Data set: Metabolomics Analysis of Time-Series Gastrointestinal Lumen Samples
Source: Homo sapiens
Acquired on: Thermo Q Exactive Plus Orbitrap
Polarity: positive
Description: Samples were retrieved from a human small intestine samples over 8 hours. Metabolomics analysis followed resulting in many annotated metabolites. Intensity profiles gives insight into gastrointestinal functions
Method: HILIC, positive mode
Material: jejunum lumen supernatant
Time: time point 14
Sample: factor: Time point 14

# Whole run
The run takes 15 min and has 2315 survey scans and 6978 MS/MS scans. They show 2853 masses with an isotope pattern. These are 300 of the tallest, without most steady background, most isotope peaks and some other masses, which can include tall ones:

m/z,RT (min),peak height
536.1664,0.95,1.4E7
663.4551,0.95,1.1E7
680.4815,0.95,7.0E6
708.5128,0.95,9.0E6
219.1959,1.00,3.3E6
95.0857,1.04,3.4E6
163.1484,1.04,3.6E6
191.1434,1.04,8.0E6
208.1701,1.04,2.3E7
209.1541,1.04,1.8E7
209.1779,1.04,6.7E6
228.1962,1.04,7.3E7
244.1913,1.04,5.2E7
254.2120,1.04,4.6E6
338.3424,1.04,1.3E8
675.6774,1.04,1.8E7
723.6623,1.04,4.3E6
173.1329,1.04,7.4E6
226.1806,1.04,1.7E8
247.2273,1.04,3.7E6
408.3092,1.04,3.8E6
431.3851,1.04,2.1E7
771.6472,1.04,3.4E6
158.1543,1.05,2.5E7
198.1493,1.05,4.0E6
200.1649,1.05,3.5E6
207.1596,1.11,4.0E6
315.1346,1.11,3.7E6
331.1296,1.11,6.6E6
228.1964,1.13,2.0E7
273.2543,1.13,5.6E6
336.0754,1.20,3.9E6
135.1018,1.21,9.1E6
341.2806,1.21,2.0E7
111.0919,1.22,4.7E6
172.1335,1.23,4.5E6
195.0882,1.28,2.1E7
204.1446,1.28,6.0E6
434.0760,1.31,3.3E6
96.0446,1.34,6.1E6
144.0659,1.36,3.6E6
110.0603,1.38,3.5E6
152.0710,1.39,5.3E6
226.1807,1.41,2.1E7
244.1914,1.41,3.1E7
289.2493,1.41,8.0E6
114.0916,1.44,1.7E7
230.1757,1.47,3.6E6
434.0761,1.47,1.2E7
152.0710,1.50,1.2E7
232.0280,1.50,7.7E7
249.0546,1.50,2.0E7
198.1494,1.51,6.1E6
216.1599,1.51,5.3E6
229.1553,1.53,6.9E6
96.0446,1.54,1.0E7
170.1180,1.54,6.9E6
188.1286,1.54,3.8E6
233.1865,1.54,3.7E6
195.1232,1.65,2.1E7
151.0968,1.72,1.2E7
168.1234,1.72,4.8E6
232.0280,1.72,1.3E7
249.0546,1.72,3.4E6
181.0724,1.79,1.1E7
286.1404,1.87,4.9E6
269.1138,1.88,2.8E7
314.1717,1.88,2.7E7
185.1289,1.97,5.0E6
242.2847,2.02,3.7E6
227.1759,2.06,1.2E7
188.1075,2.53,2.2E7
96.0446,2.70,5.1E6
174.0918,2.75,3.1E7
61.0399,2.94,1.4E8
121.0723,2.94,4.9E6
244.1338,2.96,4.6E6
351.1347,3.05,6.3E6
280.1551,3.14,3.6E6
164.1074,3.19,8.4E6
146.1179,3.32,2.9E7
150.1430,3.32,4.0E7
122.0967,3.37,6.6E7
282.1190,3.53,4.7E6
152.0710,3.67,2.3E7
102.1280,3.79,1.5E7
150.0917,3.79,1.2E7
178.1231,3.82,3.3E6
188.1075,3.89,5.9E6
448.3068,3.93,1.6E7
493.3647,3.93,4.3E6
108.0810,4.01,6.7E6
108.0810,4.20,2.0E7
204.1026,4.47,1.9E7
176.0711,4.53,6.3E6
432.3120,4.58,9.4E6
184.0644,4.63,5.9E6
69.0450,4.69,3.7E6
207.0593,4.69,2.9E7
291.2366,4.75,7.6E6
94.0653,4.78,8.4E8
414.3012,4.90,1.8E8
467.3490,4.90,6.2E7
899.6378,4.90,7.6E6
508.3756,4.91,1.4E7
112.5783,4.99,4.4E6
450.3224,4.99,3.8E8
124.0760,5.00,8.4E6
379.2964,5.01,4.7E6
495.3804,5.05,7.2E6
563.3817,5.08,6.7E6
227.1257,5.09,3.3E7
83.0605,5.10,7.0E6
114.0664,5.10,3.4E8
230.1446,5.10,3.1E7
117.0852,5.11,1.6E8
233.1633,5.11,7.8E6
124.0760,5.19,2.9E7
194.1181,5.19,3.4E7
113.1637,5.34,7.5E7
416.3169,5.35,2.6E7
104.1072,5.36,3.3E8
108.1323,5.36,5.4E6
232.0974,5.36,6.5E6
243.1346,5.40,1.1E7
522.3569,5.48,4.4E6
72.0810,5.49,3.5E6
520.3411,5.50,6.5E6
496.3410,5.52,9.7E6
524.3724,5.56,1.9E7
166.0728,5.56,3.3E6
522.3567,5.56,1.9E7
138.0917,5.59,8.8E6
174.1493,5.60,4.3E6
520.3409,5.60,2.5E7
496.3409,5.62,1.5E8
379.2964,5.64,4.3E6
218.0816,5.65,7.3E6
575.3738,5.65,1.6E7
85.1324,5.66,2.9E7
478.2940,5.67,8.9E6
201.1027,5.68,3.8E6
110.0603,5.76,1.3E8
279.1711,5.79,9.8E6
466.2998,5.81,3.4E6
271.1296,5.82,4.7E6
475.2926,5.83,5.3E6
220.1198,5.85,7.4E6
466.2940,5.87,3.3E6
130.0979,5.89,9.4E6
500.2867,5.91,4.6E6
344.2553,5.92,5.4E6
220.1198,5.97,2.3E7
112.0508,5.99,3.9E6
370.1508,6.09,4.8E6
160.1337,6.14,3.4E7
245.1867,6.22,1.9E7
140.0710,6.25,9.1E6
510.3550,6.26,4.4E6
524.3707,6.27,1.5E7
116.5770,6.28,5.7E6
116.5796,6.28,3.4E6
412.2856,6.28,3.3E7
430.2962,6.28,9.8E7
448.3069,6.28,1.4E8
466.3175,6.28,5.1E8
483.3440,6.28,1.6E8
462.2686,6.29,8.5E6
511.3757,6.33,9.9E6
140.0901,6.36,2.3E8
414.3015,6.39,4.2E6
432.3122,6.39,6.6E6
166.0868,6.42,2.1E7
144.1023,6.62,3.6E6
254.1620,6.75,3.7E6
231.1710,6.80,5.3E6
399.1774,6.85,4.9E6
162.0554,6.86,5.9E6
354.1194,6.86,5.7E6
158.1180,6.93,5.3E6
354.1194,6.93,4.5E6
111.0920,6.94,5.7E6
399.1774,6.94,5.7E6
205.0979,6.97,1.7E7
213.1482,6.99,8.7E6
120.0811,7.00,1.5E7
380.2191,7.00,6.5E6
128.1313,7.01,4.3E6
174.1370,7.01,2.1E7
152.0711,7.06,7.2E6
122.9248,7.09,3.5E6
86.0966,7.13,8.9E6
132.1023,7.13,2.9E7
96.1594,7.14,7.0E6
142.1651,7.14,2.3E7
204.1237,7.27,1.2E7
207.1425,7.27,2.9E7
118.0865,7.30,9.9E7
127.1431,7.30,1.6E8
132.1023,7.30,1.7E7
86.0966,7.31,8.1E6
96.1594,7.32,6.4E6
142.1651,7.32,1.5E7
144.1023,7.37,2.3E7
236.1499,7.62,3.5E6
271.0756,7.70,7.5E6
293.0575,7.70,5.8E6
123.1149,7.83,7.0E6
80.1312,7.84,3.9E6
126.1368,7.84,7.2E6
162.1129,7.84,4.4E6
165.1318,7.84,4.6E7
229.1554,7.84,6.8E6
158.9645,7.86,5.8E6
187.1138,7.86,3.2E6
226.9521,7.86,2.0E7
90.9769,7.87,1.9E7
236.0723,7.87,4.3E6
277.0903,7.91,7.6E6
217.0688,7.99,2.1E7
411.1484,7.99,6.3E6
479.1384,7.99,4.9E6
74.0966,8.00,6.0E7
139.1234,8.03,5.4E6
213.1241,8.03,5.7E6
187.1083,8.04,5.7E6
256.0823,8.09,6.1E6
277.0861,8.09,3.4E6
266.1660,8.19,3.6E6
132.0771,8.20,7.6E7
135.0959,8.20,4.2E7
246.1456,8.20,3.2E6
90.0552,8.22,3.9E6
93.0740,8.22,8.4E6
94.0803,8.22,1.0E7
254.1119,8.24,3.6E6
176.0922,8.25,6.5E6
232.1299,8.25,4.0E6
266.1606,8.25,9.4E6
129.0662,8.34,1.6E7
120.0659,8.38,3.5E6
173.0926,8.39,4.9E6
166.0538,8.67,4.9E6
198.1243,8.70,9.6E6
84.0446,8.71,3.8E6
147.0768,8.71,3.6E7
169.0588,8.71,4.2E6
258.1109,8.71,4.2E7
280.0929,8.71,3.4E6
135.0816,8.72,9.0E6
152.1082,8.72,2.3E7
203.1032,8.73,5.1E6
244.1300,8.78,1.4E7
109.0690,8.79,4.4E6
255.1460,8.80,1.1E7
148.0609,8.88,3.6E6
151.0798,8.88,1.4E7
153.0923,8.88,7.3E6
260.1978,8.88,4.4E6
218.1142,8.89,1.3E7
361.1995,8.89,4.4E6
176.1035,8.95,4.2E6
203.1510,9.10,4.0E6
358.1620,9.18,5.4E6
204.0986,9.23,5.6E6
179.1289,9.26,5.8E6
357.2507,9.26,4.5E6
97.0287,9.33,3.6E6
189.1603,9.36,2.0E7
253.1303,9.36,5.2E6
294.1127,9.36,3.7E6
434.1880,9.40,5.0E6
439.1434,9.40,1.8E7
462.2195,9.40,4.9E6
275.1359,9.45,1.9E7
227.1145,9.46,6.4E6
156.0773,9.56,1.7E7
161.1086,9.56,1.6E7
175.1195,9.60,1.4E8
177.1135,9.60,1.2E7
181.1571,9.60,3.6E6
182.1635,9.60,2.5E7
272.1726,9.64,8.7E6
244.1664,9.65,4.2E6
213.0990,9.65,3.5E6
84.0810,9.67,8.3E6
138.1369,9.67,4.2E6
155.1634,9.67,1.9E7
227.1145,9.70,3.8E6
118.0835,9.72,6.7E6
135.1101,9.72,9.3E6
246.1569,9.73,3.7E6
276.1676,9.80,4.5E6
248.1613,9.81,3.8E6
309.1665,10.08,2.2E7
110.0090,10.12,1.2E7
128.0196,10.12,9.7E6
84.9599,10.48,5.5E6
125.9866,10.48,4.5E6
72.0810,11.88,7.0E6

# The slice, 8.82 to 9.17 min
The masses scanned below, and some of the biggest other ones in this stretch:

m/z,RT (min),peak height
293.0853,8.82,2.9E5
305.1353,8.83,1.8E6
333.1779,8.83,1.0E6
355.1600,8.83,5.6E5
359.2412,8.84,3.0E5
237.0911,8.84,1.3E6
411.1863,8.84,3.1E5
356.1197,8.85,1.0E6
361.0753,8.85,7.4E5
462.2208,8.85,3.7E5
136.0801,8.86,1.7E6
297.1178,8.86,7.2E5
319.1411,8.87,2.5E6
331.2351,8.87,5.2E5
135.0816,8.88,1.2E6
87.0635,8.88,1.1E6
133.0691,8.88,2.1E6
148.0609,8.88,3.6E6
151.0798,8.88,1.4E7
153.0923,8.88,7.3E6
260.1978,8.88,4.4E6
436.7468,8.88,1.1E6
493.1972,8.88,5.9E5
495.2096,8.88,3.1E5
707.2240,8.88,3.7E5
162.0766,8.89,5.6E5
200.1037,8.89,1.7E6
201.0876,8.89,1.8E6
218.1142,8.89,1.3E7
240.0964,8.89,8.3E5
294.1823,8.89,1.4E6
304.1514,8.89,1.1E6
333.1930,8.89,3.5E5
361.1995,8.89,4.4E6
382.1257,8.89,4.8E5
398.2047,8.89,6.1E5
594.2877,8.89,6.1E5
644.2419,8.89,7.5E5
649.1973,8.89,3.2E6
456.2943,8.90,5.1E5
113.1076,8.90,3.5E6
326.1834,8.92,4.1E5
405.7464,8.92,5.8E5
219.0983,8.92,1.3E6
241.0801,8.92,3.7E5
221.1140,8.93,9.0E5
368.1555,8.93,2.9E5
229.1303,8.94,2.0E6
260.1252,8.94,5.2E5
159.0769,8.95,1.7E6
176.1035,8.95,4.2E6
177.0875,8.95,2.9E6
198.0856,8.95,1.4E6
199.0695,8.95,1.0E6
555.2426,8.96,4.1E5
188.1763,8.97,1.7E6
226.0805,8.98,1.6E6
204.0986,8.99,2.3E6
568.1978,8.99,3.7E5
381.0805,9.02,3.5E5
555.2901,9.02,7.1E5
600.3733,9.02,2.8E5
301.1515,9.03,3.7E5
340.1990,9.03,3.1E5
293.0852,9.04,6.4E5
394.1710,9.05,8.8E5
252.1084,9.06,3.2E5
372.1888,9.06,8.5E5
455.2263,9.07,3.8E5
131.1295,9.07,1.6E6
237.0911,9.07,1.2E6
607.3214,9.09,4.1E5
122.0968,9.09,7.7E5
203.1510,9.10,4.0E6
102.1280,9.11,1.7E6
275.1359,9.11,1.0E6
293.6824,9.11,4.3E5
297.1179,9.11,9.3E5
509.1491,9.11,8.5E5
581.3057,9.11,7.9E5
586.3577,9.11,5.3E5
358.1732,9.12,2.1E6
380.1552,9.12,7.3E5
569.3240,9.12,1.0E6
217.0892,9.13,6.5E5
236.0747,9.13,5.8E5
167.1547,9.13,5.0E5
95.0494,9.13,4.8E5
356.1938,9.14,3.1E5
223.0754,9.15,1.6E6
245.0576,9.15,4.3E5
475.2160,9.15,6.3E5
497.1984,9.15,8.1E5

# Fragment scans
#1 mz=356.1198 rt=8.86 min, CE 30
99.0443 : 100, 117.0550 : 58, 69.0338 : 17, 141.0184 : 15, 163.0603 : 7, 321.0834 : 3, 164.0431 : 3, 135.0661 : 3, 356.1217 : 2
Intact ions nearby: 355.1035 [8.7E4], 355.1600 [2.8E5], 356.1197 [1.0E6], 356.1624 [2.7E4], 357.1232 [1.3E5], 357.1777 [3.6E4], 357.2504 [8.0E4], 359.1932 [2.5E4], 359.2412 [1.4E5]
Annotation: The ion is C12H22NO11+.
Peak formulas, by exact mass:
69.0338 = C4H5O+
99.0443 = C5H7O2+
117.0550 = C5H9O3+
141.0184 = C6H5O4+
163.0603 = C6H11O5+
356.1217 = precursor

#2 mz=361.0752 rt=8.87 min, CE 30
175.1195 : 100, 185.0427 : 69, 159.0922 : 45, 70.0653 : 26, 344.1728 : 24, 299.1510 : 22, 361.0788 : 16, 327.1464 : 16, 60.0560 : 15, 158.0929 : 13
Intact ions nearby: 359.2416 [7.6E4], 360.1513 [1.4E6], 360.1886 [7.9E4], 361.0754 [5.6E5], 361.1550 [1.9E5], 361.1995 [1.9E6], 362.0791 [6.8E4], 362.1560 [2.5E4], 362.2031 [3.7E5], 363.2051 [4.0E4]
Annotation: Mass differences fit C6H8O6 to 185.0427. By mass alone: 159.0922 C10H11N2+, 158.0929 C6H12N3O2+, 70.0653 C4H8N+. Commonly read as 159.0922 (tryptophan immonium), 70.0653 (proline immonium), though other structures fit. The spectrum may be mixed.

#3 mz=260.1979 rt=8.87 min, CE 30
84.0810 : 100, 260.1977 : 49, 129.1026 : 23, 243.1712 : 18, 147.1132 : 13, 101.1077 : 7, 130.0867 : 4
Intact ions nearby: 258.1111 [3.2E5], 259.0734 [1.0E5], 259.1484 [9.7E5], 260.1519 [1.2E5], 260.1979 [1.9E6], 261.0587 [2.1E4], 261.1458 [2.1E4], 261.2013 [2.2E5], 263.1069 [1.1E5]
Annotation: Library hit: H-Lys-Leu-OH; C12H25N3O3; [M+H]+; CC(C)CC(NC(=O)C(N)CCCCN)C(=O)O. No standard was run, so an isomer is possible. Belongs to Carboxylic acids and derivatives.
Peak formulas, by exact mass:
84.0810 = C5H10N+
101.1077 = C5H13N2+
129.1026 = C6H13N2O+
130.0867 = C6H12NO2+
147.1132 = C6H15N2O2+
243.1712 = C12H23N2O3+ (NH3 lost)
260.1977 = precursor

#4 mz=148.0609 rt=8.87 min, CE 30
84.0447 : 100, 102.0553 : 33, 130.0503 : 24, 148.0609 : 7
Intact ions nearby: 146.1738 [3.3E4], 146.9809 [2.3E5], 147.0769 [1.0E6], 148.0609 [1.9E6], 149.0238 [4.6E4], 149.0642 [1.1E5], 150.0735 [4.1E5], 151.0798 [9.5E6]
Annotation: The ion is C5H10NO4+. Class: Carboxylic acids and derivatives. Possibly formed in the source.
Peak formulas, by exact mass:
84.0447 = C4H6NO+ (CH2O2 + H2O lost)
102.0553 = C4H8NO2+ (CH2O2 lost)
130.0503 = C5H8NO3+ (H2O lost)
148.0609 = precursor

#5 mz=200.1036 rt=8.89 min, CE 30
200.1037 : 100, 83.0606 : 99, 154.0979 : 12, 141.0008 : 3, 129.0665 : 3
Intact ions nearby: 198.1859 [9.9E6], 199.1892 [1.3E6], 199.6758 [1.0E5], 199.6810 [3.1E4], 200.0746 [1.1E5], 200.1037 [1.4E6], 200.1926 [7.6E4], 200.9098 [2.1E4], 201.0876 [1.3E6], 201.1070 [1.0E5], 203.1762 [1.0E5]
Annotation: The ion is C8H14N3O3+. Class: Carboxylic acids and derivatives.
Peak formulas, by exact mass:
83.0606 = C4H7N2+
154.0979 = C7H12N3O+ (CH2O2 lost)
200.1037 = precursor

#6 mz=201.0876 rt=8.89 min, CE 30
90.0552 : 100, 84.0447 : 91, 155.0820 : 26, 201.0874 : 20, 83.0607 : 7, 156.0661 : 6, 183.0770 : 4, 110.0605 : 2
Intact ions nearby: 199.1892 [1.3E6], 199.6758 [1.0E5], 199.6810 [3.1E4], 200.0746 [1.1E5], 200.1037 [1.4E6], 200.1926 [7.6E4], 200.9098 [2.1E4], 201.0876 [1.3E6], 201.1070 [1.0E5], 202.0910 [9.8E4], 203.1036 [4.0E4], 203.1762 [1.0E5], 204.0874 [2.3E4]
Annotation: The ion is C8H13N2O4+. Class: Carboxylic acids and derivatives.
Peak formulas, by exact mass:
83.0607 = C4H7N2+
84.0447 = C4H6NO+
90.0552 = C3H8NO2+
155.0820 = C7H11N2O2+ (CH2O2 lost)
156.0661 = C7H10NO3+ (CH3NO lost)
201.0874 = precursor

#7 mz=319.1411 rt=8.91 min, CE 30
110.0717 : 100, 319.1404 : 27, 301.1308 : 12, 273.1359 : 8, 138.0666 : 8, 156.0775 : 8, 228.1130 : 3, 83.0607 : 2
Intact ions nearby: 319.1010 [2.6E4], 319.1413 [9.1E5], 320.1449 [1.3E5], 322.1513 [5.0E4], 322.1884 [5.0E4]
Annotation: [M+H]+ of C15H18N4O4; a weak lead is histidyltyrosine, NC(Cc1cnc[nH]1)C(=O)NC(Cc1ccc(O)cc1)C(=O)O or something close to it. Class: Carboxylic acids and derivatives.
Structure candidates for C15H18N4O4 [M+H]+, most likely first:
histidyltyrosine, NC(Cc1cnc[nH]1)C(=O)NC(Cc1ccc(O)cc1)C(=O)O, p=0.35
something else, p=0.65
Peak formulas, by exact mass:
110.0717 = C5H8N3+
138.0666 = C6H8N3O+
156.0775 = C6H10N3O2+
273.1359 = C14H17N4O2+ (CH2O2 lost)
301.1308 = C15H17N4O3+ (H2O lost)
319.1404 = precursor

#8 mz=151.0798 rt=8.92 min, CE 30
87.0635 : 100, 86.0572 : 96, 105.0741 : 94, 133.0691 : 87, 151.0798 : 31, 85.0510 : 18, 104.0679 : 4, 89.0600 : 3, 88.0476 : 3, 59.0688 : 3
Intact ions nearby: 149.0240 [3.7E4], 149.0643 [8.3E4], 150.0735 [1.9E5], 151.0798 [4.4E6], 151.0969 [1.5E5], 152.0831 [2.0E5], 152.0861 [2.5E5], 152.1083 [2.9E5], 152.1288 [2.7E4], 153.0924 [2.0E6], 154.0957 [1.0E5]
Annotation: Mass differences fit H2O to 133.0691, CH2O2 to 105.0741, CH2O2 + H2O to 87.0635.

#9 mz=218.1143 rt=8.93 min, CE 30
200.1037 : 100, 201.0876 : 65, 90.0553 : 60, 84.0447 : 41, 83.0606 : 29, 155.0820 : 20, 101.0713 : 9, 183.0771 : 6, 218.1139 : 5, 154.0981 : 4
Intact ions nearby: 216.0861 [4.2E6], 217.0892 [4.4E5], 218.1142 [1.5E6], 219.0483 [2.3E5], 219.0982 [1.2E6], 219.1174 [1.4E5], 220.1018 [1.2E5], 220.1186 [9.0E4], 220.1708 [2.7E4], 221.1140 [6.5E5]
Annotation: [M+H]+ of C8H15N3O4; a weak lead is H-Gln-Ala-OH, CC(NC(=O)C(N)CCC(N)=O)C(=O)O or something close to it. Class: Carboxylic acids and derivatives.
Peak formulas, by exact mass:
83.0606 = C4H7N2+
84.0447 = C4H6NO+
90.0553 = C3H8NO2+
101.0713 = C4H9N2O+
154.0981 = C7H12N3O+ (CH2O2 + H2O lost)
155.0820 = C7H11N2O2+ (CH5NO2 lost)
183.0771 = C8H11N2O3+ (H2O + NH3 lost)
200.1037 = C8H14N3O3+ (H2O lost)
201.0876 = C8H13N2O4+ (NH3 lost)
218.1139 = precursor

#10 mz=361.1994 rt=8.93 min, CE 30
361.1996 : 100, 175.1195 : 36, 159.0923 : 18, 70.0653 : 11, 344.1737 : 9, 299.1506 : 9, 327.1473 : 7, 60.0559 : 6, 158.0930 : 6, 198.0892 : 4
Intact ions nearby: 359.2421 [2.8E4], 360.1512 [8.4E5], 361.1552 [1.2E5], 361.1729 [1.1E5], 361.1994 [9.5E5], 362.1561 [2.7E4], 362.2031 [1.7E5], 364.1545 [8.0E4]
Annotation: Ion C17H25N6O3+, likely [M+H]+ of C17H24N6O3; structure open. Class: Carboxylic acids and derivatives.
Structure candidates for C17H24N6O3 [M+H]+, most likely first:
N=C(N)NCCCC(N)C(=O)NC(Cc1c[nH]c2ccccc12)C(=O)O, p=0.23
tryptophylarginine, NC(N)=NCCCC(NC(=O)C(N)Cc1c[nH]c2ccccc12)C(=O)O, p=0.16
NC(N)=NCCCC(N)C(=O)OC(=O)C(N)Cc1c[nH]c2ccccc12, p=0.09
something else, p=0.52
Peak formulas, by exact mass:
70.0653 = C4H8N+
158.0930 = C6H12N3O2+
159.0923 = C10H11N2+
175.1195 = C6H15N4O2+
299.1506 = C16H19N4O2+ (CH6N2O lost)
344.1737 = C17H22N5O3+ (NH3 lost)
361.1996 = precursor

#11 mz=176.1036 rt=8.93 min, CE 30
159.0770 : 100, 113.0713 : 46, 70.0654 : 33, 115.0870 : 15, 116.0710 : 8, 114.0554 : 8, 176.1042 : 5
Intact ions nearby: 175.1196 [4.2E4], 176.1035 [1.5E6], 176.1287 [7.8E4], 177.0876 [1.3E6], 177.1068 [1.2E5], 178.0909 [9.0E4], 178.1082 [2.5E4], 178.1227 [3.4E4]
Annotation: [M+H]+ of Citrulline (C6H13N3O3); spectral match. NC(=O)NCCCC(N)C(=O)O. Compound class: Organic acids and derivatives > Carboxylic acids and derivatives.
Peak formulas, by exact mass:
70.0654 = C4H8N+
113.0713 = C5H9N2O+ (CH5NO2 lost)
114.0554 = C5H8NO2+ (CH6N2O lost)
115.0870 = C5H11N2O+ (CH3NO2 lost)
116.0710 = C5H10NO2+ from *CCCC(N)C(=O)O
159.0770 = C6H11N2O3+ (NH3 lost)
176.1042 = precursor

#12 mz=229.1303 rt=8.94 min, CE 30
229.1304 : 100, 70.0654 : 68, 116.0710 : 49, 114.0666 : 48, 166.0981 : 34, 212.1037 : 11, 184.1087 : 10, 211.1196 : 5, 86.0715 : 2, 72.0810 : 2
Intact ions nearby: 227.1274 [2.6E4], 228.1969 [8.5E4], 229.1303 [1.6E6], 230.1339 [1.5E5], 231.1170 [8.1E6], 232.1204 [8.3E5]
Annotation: C9H16N4O3, seen as [M+H]+. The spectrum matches N(delta)-(5-Methyl-4-oxo-2-imidazolin-2-yl)ornithine, CC1N=C(NCCCC(N)C(=O)O)NC1=O (MSI level 2). The spectrum does not separate it from Cc1[nH]c(NCCCC(N)C(=O)O)nc1O. Belongs to Carboxylic acids and derivatives.
Peak formulas, by exact mass:
70.0654 = C4H8N+
86.0715 = C3H8N3+
114.0666 = C4H8N3O+
116.0710 = C5H10NO2+
166.0981 = C8H12N3O+ (CH5NO2 lost)
184.1087 = C8H14N3O2+ (CH3NO lost)
211.1196 = C9H15N4O2+ (H2O lost)
212.1037 = C9H14N3O3+ (NH3 lost)
229.1304 = precursor

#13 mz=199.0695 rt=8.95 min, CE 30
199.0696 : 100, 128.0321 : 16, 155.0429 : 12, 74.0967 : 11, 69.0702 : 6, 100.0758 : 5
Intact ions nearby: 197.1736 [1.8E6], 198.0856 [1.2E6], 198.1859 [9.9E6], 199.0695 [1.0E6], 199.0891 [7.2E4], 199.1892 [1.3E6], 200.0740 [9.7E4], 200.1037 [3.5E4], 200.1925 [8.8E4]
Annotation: Ion C6H12N2NaO4+, likely [M+Na]+ of C6H12N2O4; structure open.
Peak formulas, by exact mass:
69.0702 = C5H9+
74.0967 = C4H12N+
100.0758 = C5H10NO+ (CH2NNaO3 lost)
128.0321 = C3H7NNaO3+ (C3H5NO lost)
155.0429 = C4H8N2NaO3+ (C2H4O lost)
199.0696 = precursor

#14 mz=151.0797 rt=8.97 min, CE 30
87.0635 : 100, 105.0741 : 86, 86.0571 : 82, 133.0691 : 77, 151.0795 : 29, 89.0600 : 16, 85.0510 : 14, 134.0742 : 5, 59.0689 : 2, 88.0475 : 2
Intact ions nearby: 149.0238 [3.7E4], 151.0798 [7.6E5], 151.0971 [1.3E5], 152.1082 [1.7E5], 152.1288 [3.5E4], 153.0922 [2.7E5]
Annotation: Mass differences fit H2O to 133.0691, CH2O2 to 105.0741, CH2O2 + H2O to 87.0635. By mass alone: 89.0600 C4H9O2+. Commonly read as 89.0600 (polyethylene glycol unit), though other structures fit.

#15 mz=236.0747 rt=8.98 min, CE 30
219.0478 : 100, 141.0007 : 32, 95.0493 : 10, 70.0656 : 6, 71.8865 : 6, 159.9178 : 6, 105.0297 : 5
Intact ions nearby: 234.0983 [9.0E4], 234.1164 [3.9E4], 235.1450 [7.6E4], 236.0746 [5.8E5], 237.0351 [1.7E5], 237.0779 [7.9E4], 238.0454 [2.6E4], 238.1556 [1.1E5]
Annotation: Diphenylsulfone, O=S(=O)(c1ccccc1)c1ccccc1; C12H10O2S, [M+NH4]+. No standard was run. Class: Benzene and substituted derivatives.
Structure candidates for C12H10O2S [M+NH4]+, most likely first:
Diphenylsulfone, O=S(=O)(c1ccccc1)c1ccccc1, p=0.95
something else, p=0.05
Peak formulas, by exact mass:
95.0493 = C6H7O+
141.0007 = C6H5O2S+ from *S(=O)(=O)c1ccccc1
219.0478 = C12H11O2S+ (NH3 lost)

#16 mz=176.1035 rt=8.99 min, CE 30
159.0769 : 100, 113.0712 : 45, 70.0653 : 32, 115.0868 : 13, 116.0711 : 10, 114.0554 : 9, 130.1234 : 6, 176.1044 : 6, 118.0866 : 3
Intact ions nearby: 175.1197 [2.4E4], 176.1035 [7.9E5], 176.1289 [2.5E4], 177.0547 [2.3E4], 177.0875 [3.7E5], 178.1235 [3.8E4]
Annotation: [M+H]+, C6H13N3O3, NC(=O)NCCCC(N)C(=O)O, Citrulline [level 2]. Belongs to Carboxylic acids and derivatives.
Peak formulas, by exact mass:
70.0653 = C4H8N+
113.0712 = C5H9N2O+ (CH5NO2 lost)
114.0554 = C5H8NO2+ (CH6N2O lost)
115.0868 = C5H11N2O+ (CH3NO2 lost)
116.0711 = C5H10NO2+ from *CCCC(N)C(=O)O
118.0866 = C5H12NO2+ from *CCCC(N)C(=O)O
159.0769 = C6H11N2O3+ (NH3 lost)
176.1044 = precursor

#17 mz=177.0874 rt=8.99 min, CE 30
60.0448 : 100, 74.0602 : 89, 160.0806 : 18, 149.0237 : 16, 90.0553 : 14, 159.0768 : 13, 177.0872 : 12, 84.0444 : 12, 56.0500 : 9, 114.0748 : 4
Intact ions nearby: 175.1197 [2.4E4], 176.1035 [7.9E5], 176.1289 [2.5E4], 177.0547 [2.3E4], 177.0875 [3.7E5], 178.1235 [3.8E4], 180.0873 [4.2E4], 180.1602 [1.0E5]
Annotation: Elutes with scan 13, and the two masses fit one molecule, C6H12N2O4, as [M+Na]+ there and [M+H]+ here. [M+H]+ of C6H12N2O4; a weak lead is H-ser-ala-oh, CC(NC(=O)C(N)CO)C(=O)O or something close to it. Class: Carboxylic acids and derivatives.
Peak formulas, by exact mass:
56.0500 = C3H6N+
60.0448 = C2H6NO+
74.0602 = C3H8NO+
84.0444 = C4H6NO+ (C2H7NO3 lost)
90.0553 = C3H8NO2+ (C3H5NO2 lost)
159.0768 = C6H11N2O3+ (H2O lost)
177.0872 = precursor

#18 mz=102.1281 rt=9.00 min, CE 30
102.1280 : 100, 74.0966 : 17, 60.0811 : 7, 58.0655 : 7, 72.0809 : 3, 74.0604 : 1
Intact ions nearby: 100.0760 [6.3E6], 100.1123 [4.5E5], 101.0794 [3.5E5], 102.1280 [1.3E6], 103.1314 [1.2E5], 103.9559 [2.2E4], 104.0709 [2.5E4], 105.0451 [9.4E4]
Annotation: The ion is C6H16N+. Class: Organonitrogen compounds.
Peak formulas, by exact mass:
58.0655 = C3H8N+ (C3H8 lost)
60.0811 = C3H10N+ (C3H6 lost)
72.0809 = C4H10N+ (C2H6 lost)
74.0966 = C4H12N+ (C2H4 lost)
102.1280 = precursor

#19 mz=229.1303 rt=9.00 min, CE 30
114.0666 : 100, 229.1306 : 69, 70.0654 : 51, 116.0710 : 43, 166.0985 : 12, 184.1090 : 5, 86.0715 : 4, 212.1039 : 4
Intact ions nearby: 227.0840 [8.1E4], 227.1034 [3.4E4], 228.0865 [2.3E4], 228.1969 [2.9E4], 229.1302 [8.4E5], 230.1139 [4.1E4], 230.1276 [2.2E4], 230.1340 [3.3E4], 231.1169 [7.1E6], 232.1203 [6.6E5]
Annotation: Level 2: N(delta)-(5-Methyl-4-oxo-2-imidazolin-2-yl)ornithine | C9H16N4O3 | [M+H]+ | CC1N=C(NCCCC(N)C(=O)O)NC1=O Could also be Cc1[nH]c(NCCCC(N)C(=O)O)nc1O. Compound class: Organic acids and derivatives > Carboxylic acids and derivatives.
Peak formulas, by exact mass:
70.0654 = C4H8N+
86.0715 = C3H8N3+
114.0666 = C4H8N3O+
116.0710 = C5H10NO2+
166.0985 = C8H12N3O+ (CH5NO2 lost)
184.1090 = C8H14N3O2+ (CH3NO lost)
212.1039 = C9H14N3O3+ (NH3 lost)
229.1306 = precursor

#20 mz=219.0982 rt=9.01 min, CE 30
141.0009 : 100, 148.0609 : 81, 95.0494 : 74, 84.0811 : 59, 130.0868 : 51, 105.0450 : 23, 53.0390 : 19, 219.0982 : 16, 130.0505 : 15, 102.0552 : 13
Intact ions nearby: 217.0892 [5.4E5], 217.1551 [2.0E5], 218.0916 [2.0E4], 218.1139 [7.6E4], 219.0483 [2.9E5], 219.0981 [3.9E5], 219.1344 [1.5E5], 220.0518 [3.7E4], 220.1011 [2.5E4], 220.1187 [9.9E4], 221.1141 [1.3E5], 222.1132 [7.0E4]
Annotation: The ion is C8H15N2O5+. Class: Carboxylic acids and derivatives. The spectrum may be mixed.
Peak formulas, by exact mass:
53.0390 = C4H5+
84.0811 = C5H10N+
95.0494 = C6H7O+
102.0552 = C4H8NO2+
105.0450 = C6H5N2+
130.0505 = C5H8NO3+ (C3H7NO2 lost)
130.0868 = C6H12NO2+ (C2H3NO3 lost)
148.0609 = C5H10NO4+ (C3H5NO lost)
219.0982 = precursor

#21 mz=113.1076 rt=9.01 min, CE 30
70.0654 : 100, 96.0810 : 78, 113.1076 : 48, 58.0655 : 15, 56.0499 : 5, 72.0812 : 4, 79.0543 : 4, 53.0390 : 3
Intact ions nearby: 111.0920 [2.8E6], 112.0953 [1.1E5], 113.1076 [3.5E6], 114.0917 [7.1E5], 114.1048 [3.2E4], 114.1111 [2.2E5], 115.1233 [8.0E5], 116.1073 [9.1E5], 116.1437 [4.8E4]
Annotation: The ion is C6H13N2+.
Peak formulas, by exact mass:
56.0499 = C3H6N+ (C3H7N lost)
58.0655 = C3H8N+ (C3H5N lost)
70.0654 = C4H8N+ (C2H5N lost)
72.0812 = C4H10N+ (C2H3N lost)
96.0810 = C6H10N+ (NH3 lost)
113.1076 = precursor

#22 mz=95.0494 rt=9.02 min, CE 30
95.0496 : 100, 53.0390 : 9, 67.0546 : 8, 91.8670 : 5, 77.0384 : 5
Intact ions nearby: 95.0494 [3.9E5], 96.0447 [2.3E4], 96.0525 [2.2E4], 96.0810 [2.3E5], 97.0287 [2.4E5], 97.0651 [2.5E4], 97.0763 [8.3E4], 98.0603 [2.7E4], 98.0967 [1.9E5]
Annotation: Ion C6H7O+, likely [M+H]+ of C6H6O; structure open.
Structure candidates for C6H6O [M+H]+, most likely first:
Phenol, Oc1ccccc1, p=0.50
bicyclo[2.2.0]hex-5-en-2-one, O=C1CC2C=CC12, p=0.09
hex-5-en-3-yn-2-one, C=CC#CC(C)=O, p=0.06
something else, p=0.35
Peak formulas, by exact mass:
53.0390 = C4H5+ (C2H2O lost)
67.0546 = C5H7+ (CO lost)
77.0384 = C6H5+ (H2O lost)
95.0496 = precursor

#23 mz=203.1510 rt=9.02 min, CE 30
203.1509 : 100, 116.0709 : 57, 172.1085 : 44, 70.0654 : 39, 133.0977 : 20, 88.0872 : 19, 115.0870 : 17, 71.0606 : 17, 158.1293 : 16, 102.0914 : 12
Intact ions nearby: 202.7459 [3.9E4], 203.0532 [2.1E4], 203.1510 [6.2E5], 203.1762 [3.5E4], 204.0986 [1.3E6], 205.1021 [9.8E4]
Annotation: Tentatively Symmetric dimethylarginine, CN=C(NC)NCCCC(N)C(=O)O (C8H18N4O2, [M+H]+). Class: Carboxylic acids and derivatives.
Structure candidates for C8H18N4O2 [M+H]+, most likely first:
Symmetric dimethylarginine, CN=C(NC)NCCCC(N)C(=O)O, p=0.51
N,N-dimethylarginine, [H]N=C(NCCCC(N)C(=O)O)N(C)C, p=0.12
something else, p=0.37
Peak formulas, by exact mass:
70.0654 = C4H8N+
71.0606 = C3H7N2+
88.0872 = C3H10N3+
102.0914 = C5H12NO+
115.0870 = C5H11N2O+ (C3H8N2O lost)
116.0709 = C5H10NO2+ (C3H9N3 lost)
133.0977 = C5H13N2O2+ (C3H6N2 lost)
158.1293 = C7H16N3O+ (CH3NO lost)
172.1085 = C7H14N3O2+ (CH5N lost)
203.1509 = precursor

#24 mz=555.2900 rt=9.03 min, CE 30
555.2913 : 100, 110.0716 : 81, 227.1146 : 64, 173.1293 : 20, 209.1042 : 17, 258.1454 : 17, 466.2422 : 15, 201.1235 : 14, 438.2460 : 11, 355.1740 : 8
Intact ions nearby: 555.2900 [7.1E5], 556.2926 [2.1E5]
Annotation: Ion C23H39N8O8+, likely [M+H]+ of C23H38N8O8; structure open. Class: Polypeptides.
Peak formulas, by exact mass:
110.0716 = C5H8N3+
173.1293 = C8H17N2O2+
201.1235 = C9H17N2O3+
209.1042 = C9H13N4O2+
227.1146 = C9H15N4O3+
258.1454 = C11H20N3O4+
355.1740 = C14H23N6O5+
438.2460 = C19H32N7O5+
466.2422 = C20H32N7O6+ (C3H7NO2 lost)
555.2913 = precursor

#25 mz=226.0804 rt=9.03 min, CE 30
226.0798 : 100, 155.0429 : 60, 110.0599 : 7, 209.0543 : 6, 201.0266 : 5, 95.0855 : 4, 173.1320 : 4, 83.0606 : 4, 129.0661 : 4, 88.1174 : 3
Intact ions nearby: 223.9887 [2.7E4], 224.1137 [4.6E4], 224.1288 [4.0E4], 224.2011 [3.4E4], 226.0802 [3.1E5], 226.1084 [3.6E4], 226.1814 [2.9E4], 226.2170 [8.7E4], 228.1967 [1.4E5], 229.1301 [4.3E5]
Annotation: Ion C7H13N3NaO4+, likely [M+Na]+ of C7H13N3O4; structure open. Class: Carboxylic acids and derivatives.
Structure candidates for C7H13N3O4 [M+Na]+, most likely first:
ala-asn, CC(N)C(=O)NC(CC(N)=O)C(=O)O, p=0.26
Asn-Ala, CC(NC(=O)C(N)CC(N)=O)C(=O)O, p=0.07
something else, p=0.67
Peak formulas, by exact mass:
83.0606 = C4H7N2+
110.0599 = C6H8NO+
129.0661 = C5H9N2O2+ (C2H4NNaO2 lost)
155.0429 = C4H8N2NaO3+ (C3H5NO lost)
209.0543 = C7H10N2NaO4+ (NH3 lost)
226.0798 = precursor

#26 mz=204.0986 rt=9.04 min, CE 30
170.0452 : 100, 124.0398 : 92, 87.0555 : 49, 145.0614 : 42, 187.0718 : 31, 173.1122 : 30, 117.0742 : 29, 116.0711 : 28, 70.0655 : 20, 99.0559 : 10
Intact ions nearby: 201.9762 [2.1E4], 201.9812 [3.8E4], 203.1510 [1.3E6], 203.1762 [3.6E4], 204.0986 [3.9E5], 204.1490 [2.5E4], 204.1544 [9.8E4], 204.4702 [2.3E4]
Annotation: Elutes with scan 25, and together they fit one molecule, C7H13N3O4, as [M+Na]+ there and [M+H]+ here. So this ion is probably C7H14N3O4+.
Peak formulas, by exact mass:
70.0655 = C4H8N+
87.0555 = C3H7N2O+
99.0559 = C4H7N2O+
116.0711 = C5H10NO2+ (C2H4N2O2 lost)
124.0398 = C6H6NO2+
145.0614 = C5H9N2O3+ (C2H5NO lost)
187.0718 = C7H11N2O4+ (NH3 lost)

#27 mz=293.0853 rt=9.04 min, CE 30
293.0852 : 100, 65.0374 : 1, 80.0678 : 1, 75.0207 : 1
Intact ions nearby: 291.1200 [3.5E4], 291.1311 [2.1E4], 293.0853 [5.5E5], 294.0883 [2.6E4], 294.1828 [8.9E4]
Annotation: Tentative composition C9H18NaO9+. Possibly formed in the source.

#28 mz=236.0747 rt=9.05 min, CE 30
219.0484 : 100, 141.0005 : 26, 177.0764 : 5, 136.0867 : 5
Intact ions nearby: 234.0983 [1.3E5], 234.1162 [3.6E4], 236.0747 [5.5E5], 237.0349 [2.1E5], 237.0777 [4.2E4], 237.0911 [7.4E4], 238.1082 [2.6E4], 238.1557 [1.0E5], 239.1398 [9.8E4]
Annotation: Diphenylsulfone, O=S(=O)(c1ccccc1)c1ccccc1; C12H10O2S, [M+NH4]+. No standard was run. Class: Benzene and substituted derivatives.
Structure candidates for C12H10O2S [M+NH4]+, most likely first:
Diphenylsulfone, O=S(=O)(c1ccccc1)c1ccccc1, p=0.95
something else, p=0.05
Peak formulas, by exact mass:
141.0005 = C6H5O2S+ from *S(=O)(=O)c1ccccc1
219.0484 = C12H11O2S+ (NH3 lost)

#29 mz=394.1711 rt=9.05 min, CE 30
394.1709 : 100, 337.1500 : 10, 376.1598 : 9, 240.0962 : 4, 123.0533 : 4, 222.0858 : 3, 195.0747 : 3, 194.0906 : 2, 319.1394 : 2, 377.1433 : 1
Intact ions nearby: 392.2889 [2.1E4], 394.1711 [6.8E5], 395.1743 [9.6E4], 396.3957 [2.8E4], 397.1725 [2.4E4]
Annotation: Ion C15H25N5NaO6+, likely [M+Na]+ of C15H25N5O6; structure open. Class: Polypeptides.
Structure candidates for C15H25N5O6 [M+Na]+, most likely first:
CC(NC(=O)C(N)CCC(N)=O)C(=O)N1CCCC1C(=O)NCC(=O)O (in silico), p=0.23
something else, p=0.77
Peak formulas, by exact mass:
123.0533 = C4H8N2NaO+
194.0906 = C7H13N3NaO2+
195.0747 = C7H12N2NaO3+
222.0858 = C8H13N3NaO3+
240.0962 = C8H15N3NaO4+
319.1394 = C13H20N4NaO4+ (C2H5NO2 lost)
337.1500 = C13H22N4NaO5+ (C2H3NO lost)
376.1598 = C15H23N5NaO5+ (H2O lost)
377.1433 = C15H22N4NaO6+ (NH3 lost)
394.1709 = precursor

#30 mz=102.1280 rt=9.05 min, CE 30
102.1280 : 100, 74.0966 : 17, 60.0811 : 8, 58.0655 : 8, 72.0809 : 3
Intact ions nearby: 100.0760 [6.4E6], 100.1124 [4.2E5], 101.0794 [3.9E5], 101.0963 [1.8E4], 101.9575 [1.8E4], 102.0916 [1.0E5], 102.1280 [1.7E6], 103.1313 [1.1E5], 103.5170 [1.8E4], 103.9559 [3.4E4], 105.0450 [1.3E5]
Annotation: Ion C6H16N+, likely [M+H]+ of C6H15N; structure open. Class: Organonitrogen compounds.
Structure candidates for C6H15N [M+H]+, most likely first:
Dipropylamine, CCCNCCC, p=0.39
Triethylamine, CCN(CC)CC, p=0.07
something else, p=0.54
Peak formulas, by exact mass:
58.0655 = C3H8N+ (C3H8 lost)
60.0811 = C3H10N+ (C3H6 lost)
72.0809 = C4H10N+ (C2H6 lost)
74.0966 = C4H12N+ (C2H4 lost)
102.1280 = precursor

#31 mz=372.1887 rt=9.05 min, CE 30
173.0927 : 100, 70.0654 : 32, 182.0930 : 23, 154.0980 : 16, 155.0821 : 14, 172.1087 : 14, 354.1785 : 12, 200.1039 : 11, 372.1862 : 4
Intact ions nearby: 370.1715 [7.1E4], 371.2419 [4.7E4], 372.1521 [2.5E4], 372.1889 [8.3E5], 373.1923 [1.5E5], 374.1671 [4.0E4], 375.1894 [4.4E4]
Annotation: Elutes with scan 29, and together they fit one molecule, C15H25N5O6, as [M+Na]+ there and [M+H]+ here. That would make the ion C15H26N5O6+.
Structure candidates for C15H25N5O6 [M+H]+, most likely first:
CC(NC(=O)C(N)CCC(N)=O)C(=O)N1CCCC1C(=O)NCC(=O)O (in silico), p=0.19
something else, p=0.81
Peak formulas, by exact mass:
70.0654 = C4H8N+
154.0980 = C7H12N3O+
155.0821 = C7H11N2O2+
172.1087 = C7H14N3O2+
173.0927 = C7H13N2O3+
182.0930 = C8H12N3O2+
200.1039 = C8H14N3O3+
354.1785 = C15H24N5O5+ (H2O lost)
372.1862 = precursor

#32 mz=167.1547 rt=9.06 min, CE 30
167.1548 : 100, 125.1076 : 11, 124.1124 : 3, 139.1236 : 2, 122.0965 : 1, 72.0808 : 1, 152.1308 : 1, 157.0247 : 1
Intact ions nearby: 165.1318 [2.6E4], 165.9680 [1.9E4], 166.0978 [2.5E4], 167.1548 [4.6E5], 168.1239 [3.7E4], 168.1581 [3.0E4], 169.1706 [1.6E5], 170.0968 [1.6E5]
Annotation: The ion is C10H19N2+.
Peak formulas, by exact mass:
72.0808 = C4H10N+ (C6H9N lost)
122.0965 = C8H12N+ (C2H7N lost)
124.1124 = C8H14N+ (C2H5N lost)
125.1076 = C7H13N2+ (C3H6 lost)
139.1236 = C8H15N2+ (C2H4 lost)
167.1548 = precursor

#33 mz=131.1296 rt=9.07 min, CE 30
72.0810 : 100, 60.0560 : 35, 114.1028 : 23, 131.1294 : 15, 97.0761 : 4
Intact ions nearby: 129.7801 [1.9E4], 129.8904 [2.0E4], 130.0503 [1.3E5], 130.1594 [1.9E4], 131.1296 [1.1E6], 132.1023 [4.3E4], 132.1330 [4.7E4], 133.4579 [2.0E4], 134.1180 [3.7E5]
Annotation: Agmatine, N=C(N)NCCCCN; C5H14N4, [M+H]+. No standard was run. Class: Organonitrogen compounds.
Structure candidates for C5H14N4 [M+H]+, most likely first:
Agmatine, N=C(N)NCCCCN, p=0.95
something else, p=0.05
Peak formulas, by exact mass:
72.0810 = C4H10N+ from *CCCCN
114.1028 = C5H12N3+ (NH3 lost)
131.1294 = precursor

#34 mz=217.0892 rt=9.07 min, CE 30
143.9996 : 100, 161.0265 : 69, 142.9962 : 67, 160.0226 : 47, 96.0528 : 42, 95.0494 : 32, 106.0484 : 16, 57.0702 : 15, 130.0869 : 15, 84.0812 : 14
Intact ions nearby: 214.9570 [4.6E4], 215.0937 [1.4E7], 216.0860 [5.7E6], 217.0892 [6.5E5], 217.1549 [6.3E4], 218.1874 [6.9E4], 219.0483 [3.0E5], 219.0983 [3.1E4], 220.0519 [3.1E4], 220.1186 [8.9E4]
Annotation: Likely magnesium adduct ion: MgC4H16N3O4Na+.

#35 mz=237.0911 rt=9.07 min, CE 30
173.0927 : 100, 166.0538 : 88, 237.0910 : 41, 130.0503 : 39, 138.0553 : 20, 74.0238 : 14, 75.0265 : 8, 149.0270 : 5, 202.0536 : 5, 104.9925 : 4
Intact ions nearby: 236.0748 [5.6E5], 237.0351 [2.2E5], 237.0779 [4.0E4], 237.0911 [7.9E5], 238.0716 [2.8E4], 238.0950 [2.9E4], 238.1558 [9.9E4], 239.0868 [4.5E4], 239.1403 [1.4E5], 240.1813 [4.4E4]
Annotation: Ion C8H17N2O4S+, likely [M+H]+ of C8H16N2O4S; structure open. Class: Carboxylic acids and derivatives.
Structure candidates for C8H16N2O4S [M+H]+, most likely first:
2-(2-aminopropanoylamino)-4-methylsulfinylbutanoic acid, CC(N)C(=O)NC(CCS(C)=O)C(=O)O, p=0.28
something else, p=0.72
Peak formulas, by exact mass:
74.0238 = C2H4NO2+
75.0265 = C3H7S+
130.0503 = C5H8NO3+
138.0553 = C7H8NO2+
149.0270 = C5H9O3S+ (C3H8N2O lost)
166.0538 = C5H12NO3S+ (C3H5NO lost)
173.0927 = C7H13N2O3+ (CH4OS lost)
202.0536 = C8H12NO3S+ (H2O + NH3 lost)
237.0910 = precursor

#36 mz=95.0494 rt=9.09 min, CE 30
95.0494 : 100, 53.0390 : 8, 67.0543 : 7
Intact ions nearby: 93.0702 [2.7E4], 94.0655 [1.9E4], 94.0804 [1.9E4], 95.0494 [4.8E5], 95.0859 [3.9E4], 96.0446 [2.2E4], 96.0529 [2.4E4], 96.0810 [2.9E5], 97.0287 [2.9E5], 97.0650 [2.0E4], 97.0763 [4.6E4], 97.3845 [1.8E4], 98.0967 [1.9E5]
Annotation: Tentatively Phenol, Oc1ccccc1 (C6H6O, [M+H]+).
Structure candidates for C6H6O [M+H]+, most likely first:
Phenol, Oc1ccccc1, p=0.70
bicyclo[2.2.0]hex-5-en-2-one, O=C1CC2C=CC12, p=0.04
something else, p=0.26
Peak formulas, by exact mass:
53.0390 = C4H5+ (C2H2O lost)
67.0543 = C5H7+ (CO lost)
95.0494 = precursor

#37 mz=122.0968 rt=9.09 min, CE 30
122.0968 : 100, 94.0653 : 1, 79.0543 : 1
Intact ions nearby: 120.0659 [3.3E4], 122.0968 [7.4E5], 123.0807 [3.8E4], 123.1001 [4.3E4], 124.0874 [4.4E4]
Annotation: The ion is C8H12N+. A better scan would help confirm this.
Structure candidates for C8H11N [M+H]+, most likely first:
2-(cyclohexen-1-yl)acetonitrile, N#CCC1=CCCCC1, p=0.06
C=C1CCN2C=CCC12 (in silico), p=0.04
something else, p=0.90
Peak formulas, by exact mass:
79.0543 = C6H7+ (C2H5N lost)
94.0653 = C6H8N+ (C2H4 lost)
122.0968 = precursor

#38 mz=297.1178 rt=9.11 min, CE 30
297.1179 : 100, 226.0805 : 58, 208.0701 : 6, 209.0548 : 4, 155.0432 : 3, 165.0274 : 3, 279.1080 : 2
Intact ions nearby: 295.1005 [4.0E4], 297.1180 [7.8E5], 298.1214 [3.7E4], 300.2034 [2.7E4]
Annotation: Ion C10H18N4NaO5+, likely [M+Na]+ of C10H18N4O5; structure open.
Structure candidates for C10H18N4O5 [M+Na]+, most likely first:
Ala-Asn-Ala, CC(N)C(=O)NC(CC(N)=O)C(=O)NC(C)C(=O)O, p=0.22
something else, p=0.78
Peak formulas, by exact mass:
155.0432 = C4H8N2NaO3+
165.0274 = C5H6N2NaO3+
208.0701 = C7H11N3NaO3+ (C3H7NO2 lost)
209.0548 = C7H10N2NaO4+ (C3H8N2O lost)
226.0805 = C7H13N3NaO4+ (C3H5NO lost)
297.1179 = precursor

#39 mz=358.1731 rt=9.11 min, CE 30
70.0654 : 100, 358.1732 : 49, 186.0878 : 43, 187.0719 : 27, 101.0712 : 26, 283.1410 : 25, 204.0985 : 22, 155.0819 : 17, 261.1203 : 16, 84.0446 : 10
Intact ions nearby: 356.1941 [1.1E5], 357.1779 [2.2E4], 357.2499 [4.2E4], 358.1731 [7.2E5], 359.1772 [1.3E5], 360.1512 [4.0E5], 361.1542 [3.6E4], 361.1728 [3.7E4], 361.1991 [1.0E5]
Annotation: Ion C14H24N5O6+, likely [M+H]+ of C14H23N5O6; structure open. Class: Polypeptides.
Structure candidates for C14H23N5O6 [M+H]+, most likely first:
NC(=O)CCC(NC(=O)CNC(=O)C1CCCN1)C(=O)NCC(=O)O (in silico), p=0.21
something else, p=0.79
Peak formulas, by exact mass:
70.0654 = C4H8N+
84.0446 = C4H6NO+
101.0712 = C4H9N2O+
155.0819 = C7H11N2O2+
186.0878 = C7H12N3O3+
187.0719 = C7H11N2O4+
204.0985 = C7H14N3O4+
261.1203 = C9H17N4O5+ (C5H7NO lost)
283.1410 = C12H19N4O4+ (C2H5NO2 lost)
358.1732 = precursor

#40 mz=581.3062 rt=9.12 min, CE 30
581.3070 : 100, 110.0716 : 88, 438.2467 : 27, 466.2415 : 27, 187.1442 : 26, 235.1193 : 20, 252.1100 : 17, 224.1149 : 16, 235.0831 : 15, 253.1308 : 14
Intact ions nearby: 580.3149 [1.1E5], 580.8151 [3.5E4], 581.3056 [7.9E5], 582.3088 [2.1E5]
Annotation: Ion C25H41N8O8+, likely [M+H]+ of C25H40N8O8; structure open. Class: Polypeptides.
Structure candidates for C25H40N8O8 [M+H]+, most likely first:
CC(C)CC(NC(=O)C(N)C(C)O)C(=O)NC(CC(N)=O)C(=O)NC(Cc1cnc[nH]1)C(=O)N1CCCC1C(=O)O (in silico), p=0.06
CCC(C)C(NC(=O)C(N)C(C)O)C(=O)NC(CC(N)=O)C(=O)NC(Cc1cnc[nH]1)C(=O)N1CCCC1C(=O)O (in silico), p=0.04
something else, p=0.90
Peak formulas, by exact mass:
110.0716 = C5H8N3+
187.1442 = C9H19N2O2+
224.1149 = C9H14N5O2+
235.0831 = C10H11N4O3+
235.1193 = C11H15N4O2+
252.1100 = C10H14N5O3+
253.1308 = C11H17N4O3+
438.2467 = C19H32N7O5+
466.2415 = C20H32N7O6+
581.3070 = precursor

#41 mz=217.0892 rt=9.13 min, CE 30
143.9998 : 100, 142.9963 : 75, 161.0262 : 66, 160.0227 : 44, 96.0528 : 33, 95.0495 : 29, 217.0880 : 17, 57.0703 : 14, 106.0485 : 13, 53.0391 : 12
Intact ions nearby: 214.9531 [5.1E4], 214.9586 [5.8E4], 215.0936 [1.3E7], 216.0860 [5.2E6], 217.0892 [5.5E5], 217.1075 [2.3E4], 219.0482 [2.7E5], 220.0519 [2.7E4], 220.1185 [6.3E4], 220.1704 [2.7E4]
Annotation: Likely magnesium adduct ion: MgC4H16N3O4Na+.

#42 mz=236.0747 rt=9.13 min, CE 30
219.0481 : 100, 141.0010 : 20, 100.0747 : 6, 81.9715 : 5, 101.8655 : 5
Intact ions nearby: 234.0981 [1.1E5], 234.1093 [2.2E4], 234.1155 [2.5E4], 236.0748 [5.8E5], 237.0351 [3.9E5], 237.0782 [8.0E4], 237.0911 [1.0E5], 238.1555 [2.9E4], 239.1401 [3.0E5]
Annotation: Tentative composition C12H14NO2S+.
Peak formulas, by exact mass:
141.0010 = C6H5O2S+ (C6H9N lost)
219.0481 = C12H11O2S+ (NH3 lost)

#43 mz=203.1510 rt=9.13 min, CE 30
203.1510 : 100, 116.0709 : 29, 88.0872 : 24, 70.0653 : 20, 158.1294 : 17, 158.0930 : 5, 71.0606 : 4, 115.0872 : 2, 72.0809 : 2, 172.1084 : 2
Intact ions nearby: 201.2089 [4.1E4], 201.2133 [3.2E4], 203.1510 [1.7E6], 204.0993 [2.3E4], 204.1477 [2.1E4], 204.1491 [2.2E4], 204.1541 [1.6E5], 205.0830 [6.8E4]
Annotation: Tentatively Symmetric dimethylarginine, CN=C(NC)NCCCC(N)C(=O)O (C8H18N4O2, [M+H]+). Class: Carboxylic acids and derivatives.
Structure candidates for C8H18N4O2 [M+H]+, most likely first:
Symmetric dimethylarginine, CN=C(NC)NCCCC(N)C(=O)O, p=0.53
N,N-dimethylarginine, [H]N=C(NCCCC(N)C(=O)O)N(C)C, p=0.12
something else, p=0.35
Peak formulas, by exact mass:
70.0653 = C4H8N+
71.0606 = C3H7N2+
72.0809 = C4H10N+
88.0872 = C3H10N3+
115.0872 = C5H11N2O+ (C3H8N2O lost)
116.0709 = C5H10NO2+ (C3H9N3 lost)
158.0930 = C6H12N3O2+ (C2H7N lost)
158.1294 = C7H16N3O+ (CH3NO lost)
172.1084 = C7H14N3O2+ (CH5N lost)
203.1510 = precursor

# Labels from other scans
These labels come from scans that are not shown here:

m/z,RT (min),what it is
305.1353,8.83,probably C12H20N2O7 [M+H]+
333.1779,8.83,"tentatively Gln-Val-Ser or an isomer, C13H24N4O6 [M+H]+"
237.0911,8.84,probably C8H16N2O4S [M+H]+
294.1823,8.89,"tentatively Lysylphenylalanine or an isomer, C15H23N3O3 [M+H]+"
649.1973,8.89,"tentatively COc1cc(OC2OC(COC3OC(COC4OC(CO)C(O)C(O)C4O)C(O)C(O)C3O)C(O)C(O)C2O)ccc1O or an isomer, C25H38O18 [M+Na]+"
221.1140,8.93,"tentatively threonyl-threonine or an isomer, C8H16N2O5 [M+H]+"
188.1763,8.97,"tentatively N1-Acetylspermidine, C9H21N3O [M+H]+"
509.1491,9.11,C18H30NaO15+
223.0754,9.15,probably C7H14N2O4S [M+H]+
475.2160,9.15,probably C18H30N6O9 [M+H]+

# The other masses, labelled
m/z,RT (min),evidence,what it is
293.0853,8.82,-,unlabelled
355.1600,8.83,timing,probably [M+Na]+ of the molecule that gives 333.1779 (tentatively Gln-Val-Ser or an isomer)
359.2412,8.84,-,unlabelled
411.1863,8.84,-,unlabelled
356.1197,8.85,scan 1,C12H22NO11+
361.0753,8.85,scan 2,unlabelled
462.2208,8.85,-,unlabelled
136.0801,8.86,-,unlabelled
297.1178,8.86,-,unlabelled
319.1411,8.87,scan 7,"tentatively histidyltyrosine or an isomer, C15H18N4O4 [M+H]+"
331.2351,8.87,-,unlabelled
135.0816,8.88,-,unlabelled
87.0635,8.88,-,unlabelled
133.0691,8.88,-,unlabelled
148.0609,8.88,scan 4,C5H10NO4+
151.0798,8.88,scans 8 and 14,unlabelled
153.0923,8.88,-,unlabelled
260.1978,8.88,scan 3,"putatively H-Lys-Leu-OH or an isomer, C12H25N3O3 [M+H]+"
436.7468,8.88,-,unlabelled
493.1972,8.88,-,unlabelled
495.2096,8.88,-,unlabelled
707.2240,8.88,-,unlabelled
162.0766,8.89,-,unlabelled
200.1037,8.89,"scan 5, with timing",probably [M+H-H2O]+ of the molecule that gives 218.1142 (tentatively H-Gln-Ala-OH or an isomer)
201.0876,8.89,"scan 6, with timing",probably [M+H-NH3]+ of the molecule that gives 218.1142 (tentatively H-Gln-Ala-OH or an isomer)
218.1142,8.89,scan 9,"tentatively H-Gln-Ala-OH or an isomer, C8H15N3O4 [M+H]+"
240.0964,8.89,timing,probably [M+Na]+ of the molecule that gives 218.1142 (tentatively H-Gln-Ala-OH or an isomer)
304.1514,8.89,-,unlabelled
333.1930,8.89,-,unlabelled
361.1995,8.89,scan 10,probably C17H24N6O3 [M+H]+
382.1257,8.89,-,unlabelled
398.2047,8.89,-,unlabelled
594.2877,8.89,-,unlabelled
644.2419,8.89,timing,probably [M+NH4]+ of the molecule that gives 649.1973 (C25H38O18)
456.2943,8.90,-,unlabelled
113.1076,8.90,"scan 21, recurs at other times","C6H13N2+ (perhaps background, or a peak's tail)"
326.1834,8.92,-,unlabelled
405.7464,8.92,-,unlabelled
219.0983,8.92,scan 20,C8H15N2O5+ (the spectrum may be mixed)
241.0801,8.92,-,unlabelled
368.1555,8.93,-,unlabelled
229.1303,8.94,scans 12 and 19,"putatively N(delta)-(5-Methyl-4-oxo-2-imidazolin-2-yl)ornithine or an isomer, C9H16N4O3 [M+H]+"
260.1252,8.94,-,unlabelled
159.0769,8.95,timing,probably [M+H-NH3]+ of the molecule that gives 176.1035 (putatively Citrulline)
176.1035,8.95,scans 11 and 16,"putatively Citrulline, C6H13N3O3 [M+H]+"
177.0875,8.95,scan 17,"tentatively H-ser-ala-oh or an isomer, C6H12N2O4 [M+H]+"
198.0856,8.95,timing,probably [M+Na]+ of the molecule that gives 176.1035 (putatively Citrulline)
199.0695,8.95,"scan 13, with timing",probably [M+Na]+ of the molecule that gives 177.0875 (tentatively H-ser-ala-oh or an isomer)
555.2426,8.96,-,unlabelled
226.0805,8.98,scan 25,probably C7H13N3O4 [M+Na]+
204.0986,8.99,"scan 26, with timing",probably [M+H]+ of the molecule that gives 226.0805 (C7H13N3O4)
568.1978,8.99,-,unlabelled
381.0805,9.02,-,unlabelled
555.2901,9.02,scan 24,probably C23H38N8O8 [M+H]+
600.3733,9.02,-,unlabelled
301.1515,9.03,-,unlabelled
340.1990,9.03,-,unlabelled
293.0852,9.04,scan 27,tentatively C9H18NaO9+
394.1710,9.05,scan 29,probably C15H25N5O6 [M+Na]+
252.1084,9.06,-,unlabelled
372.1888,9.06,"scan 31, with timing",probably [M+H]+ of the molecule that gives 394.1710 (C15H25N5O6)
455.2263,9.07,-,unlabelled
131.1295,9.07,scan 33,"Agmatine, C5H14N4 [M+H]+"
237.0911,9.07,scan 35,probably C8H16N2O4S [M+H]+
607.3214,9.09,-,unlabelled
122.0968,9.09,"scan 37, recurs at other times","probably C8H12N+ (perhaps background, or a peak's tail)"
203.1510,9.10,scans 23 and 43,"tentatively Symmetric dimethylarginine, C8H18N4O2 [M+H]+"
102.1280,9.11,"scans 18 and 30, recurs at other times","probably C6H15N [M+H]+ (perhaps background, or a peak's tail)"
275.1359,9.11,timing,probably [M+H]+ of the molecule that gives 297.1179 (C10H18N4O5)
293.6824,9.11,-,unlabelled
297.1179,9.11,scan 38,probably C10H18N4O5 [M+Na]+
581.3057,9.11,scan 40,probably C25H40N8O8 [M+H]+
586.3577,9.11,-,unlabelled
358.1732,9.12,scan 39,probably C14H23N5O6 [M+H]+
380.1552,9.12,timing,probably [M+Na]+ of the molecule that gives 358.1732 (C14H23N5O6)
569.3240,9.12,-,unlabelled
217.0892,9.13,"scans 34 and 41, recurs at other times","probably a magnesium adduct ion (perhaps background, or a peak's tail)"
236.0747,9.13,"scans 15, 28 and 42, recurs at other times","Diphenylsulfone, C12H10O2S [M+NH4]+, usually a lab contaminant (perhaps background, or a peak's tail)"
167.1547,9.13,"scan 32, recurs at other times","C10H19N2+ (perhaps background, or a peak's tail)"
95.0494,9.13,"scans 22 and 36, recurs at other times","tentatively Phenol, C6H6O [M+H]+ (perhaps background, or a peak's tail)"
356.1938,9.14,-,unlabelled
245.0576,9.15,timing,probably [M+Na]+ of the molecule that gives 223.0754 (C7H14N2O4S)
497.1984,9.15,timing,probably [M+Na]+ of the molecule that gives 475.2160 (C18H30N6O9)

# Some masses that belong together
- At 8.83 min, 2 masses probably come from one molecule, tentatively Gln-Val-Ser or an isomer (C13H24N4O6): 333.1779 [M+H]+ and 355.1600 [M+Na]+.
- At 8.89 min, 4 masses probably come from one molecule, tentatively H-Gln-Ala-OH or an isomer (C8H15N3O4): 218.1142 [M+H]+, 240.0964 [M+Na]+, 200.1037 [M+H-H2O]+ and 201.0876 [M+H-NH3]+.
- At 8.89 min, 2 masses probably come from one molecule, tentatively COc1cc(OC2OC(COC3OC(COC4OC(CO)C(O)C(O)C4O)C(O)C(O)C3O)C(O)C(O)C2O)ccc1O or an isomer (C25H38O18): 649.1973 [M+Na]+ and 644.2419 [M+NH4]+.
- At 8.95 min, 3 masses probably come from one molecule, putatively Citrulline (C6H13N3O3): 176.1035 [M+H]+, 198.0856 [M+Na]+ and 159.0769 [M+H-NH3]+.
- At 8.95 min, 2 masses probably come from one molecule, tentatively H-ser-ala-oh or an isomer (C6H12N2O4): 177.0875 [M+H]+ and 199.0695 [M+Na]+.
- At 8.98 min, 2 masses probably come from one molecule, C7H13N3O4: 226.0805 [M+Na]+ and 204.0986 [M+H]+.
- At 9.05 min, 2 masses probably come from one molecule, C15H25N5O6: 394.1710 [M+Na]+ and 372.1888 [M+H]+.
- At 9.11 min, 2 masses probably come from one molecule, C10H18N4O5: 297.1179 [M+Na]+ and 275.1359 [M+H]+.
- At 9.12 min, 2 masses probably come from one molecule, C14H23N5O6: 358.1732 [M+H]+ and 380.1552 [M+Na]+.
- At 9.15 min, 2 masses probably come from one molecule, C7H14N2O4S: 223.0754 [M+H]+ and 245.0576 [M+Na]+.
- At 9.15 min, 2 masses probably come from one molecule, C18H30N6O9: 475.2160 [M+H]+ and 497.1984 [M+Na]+.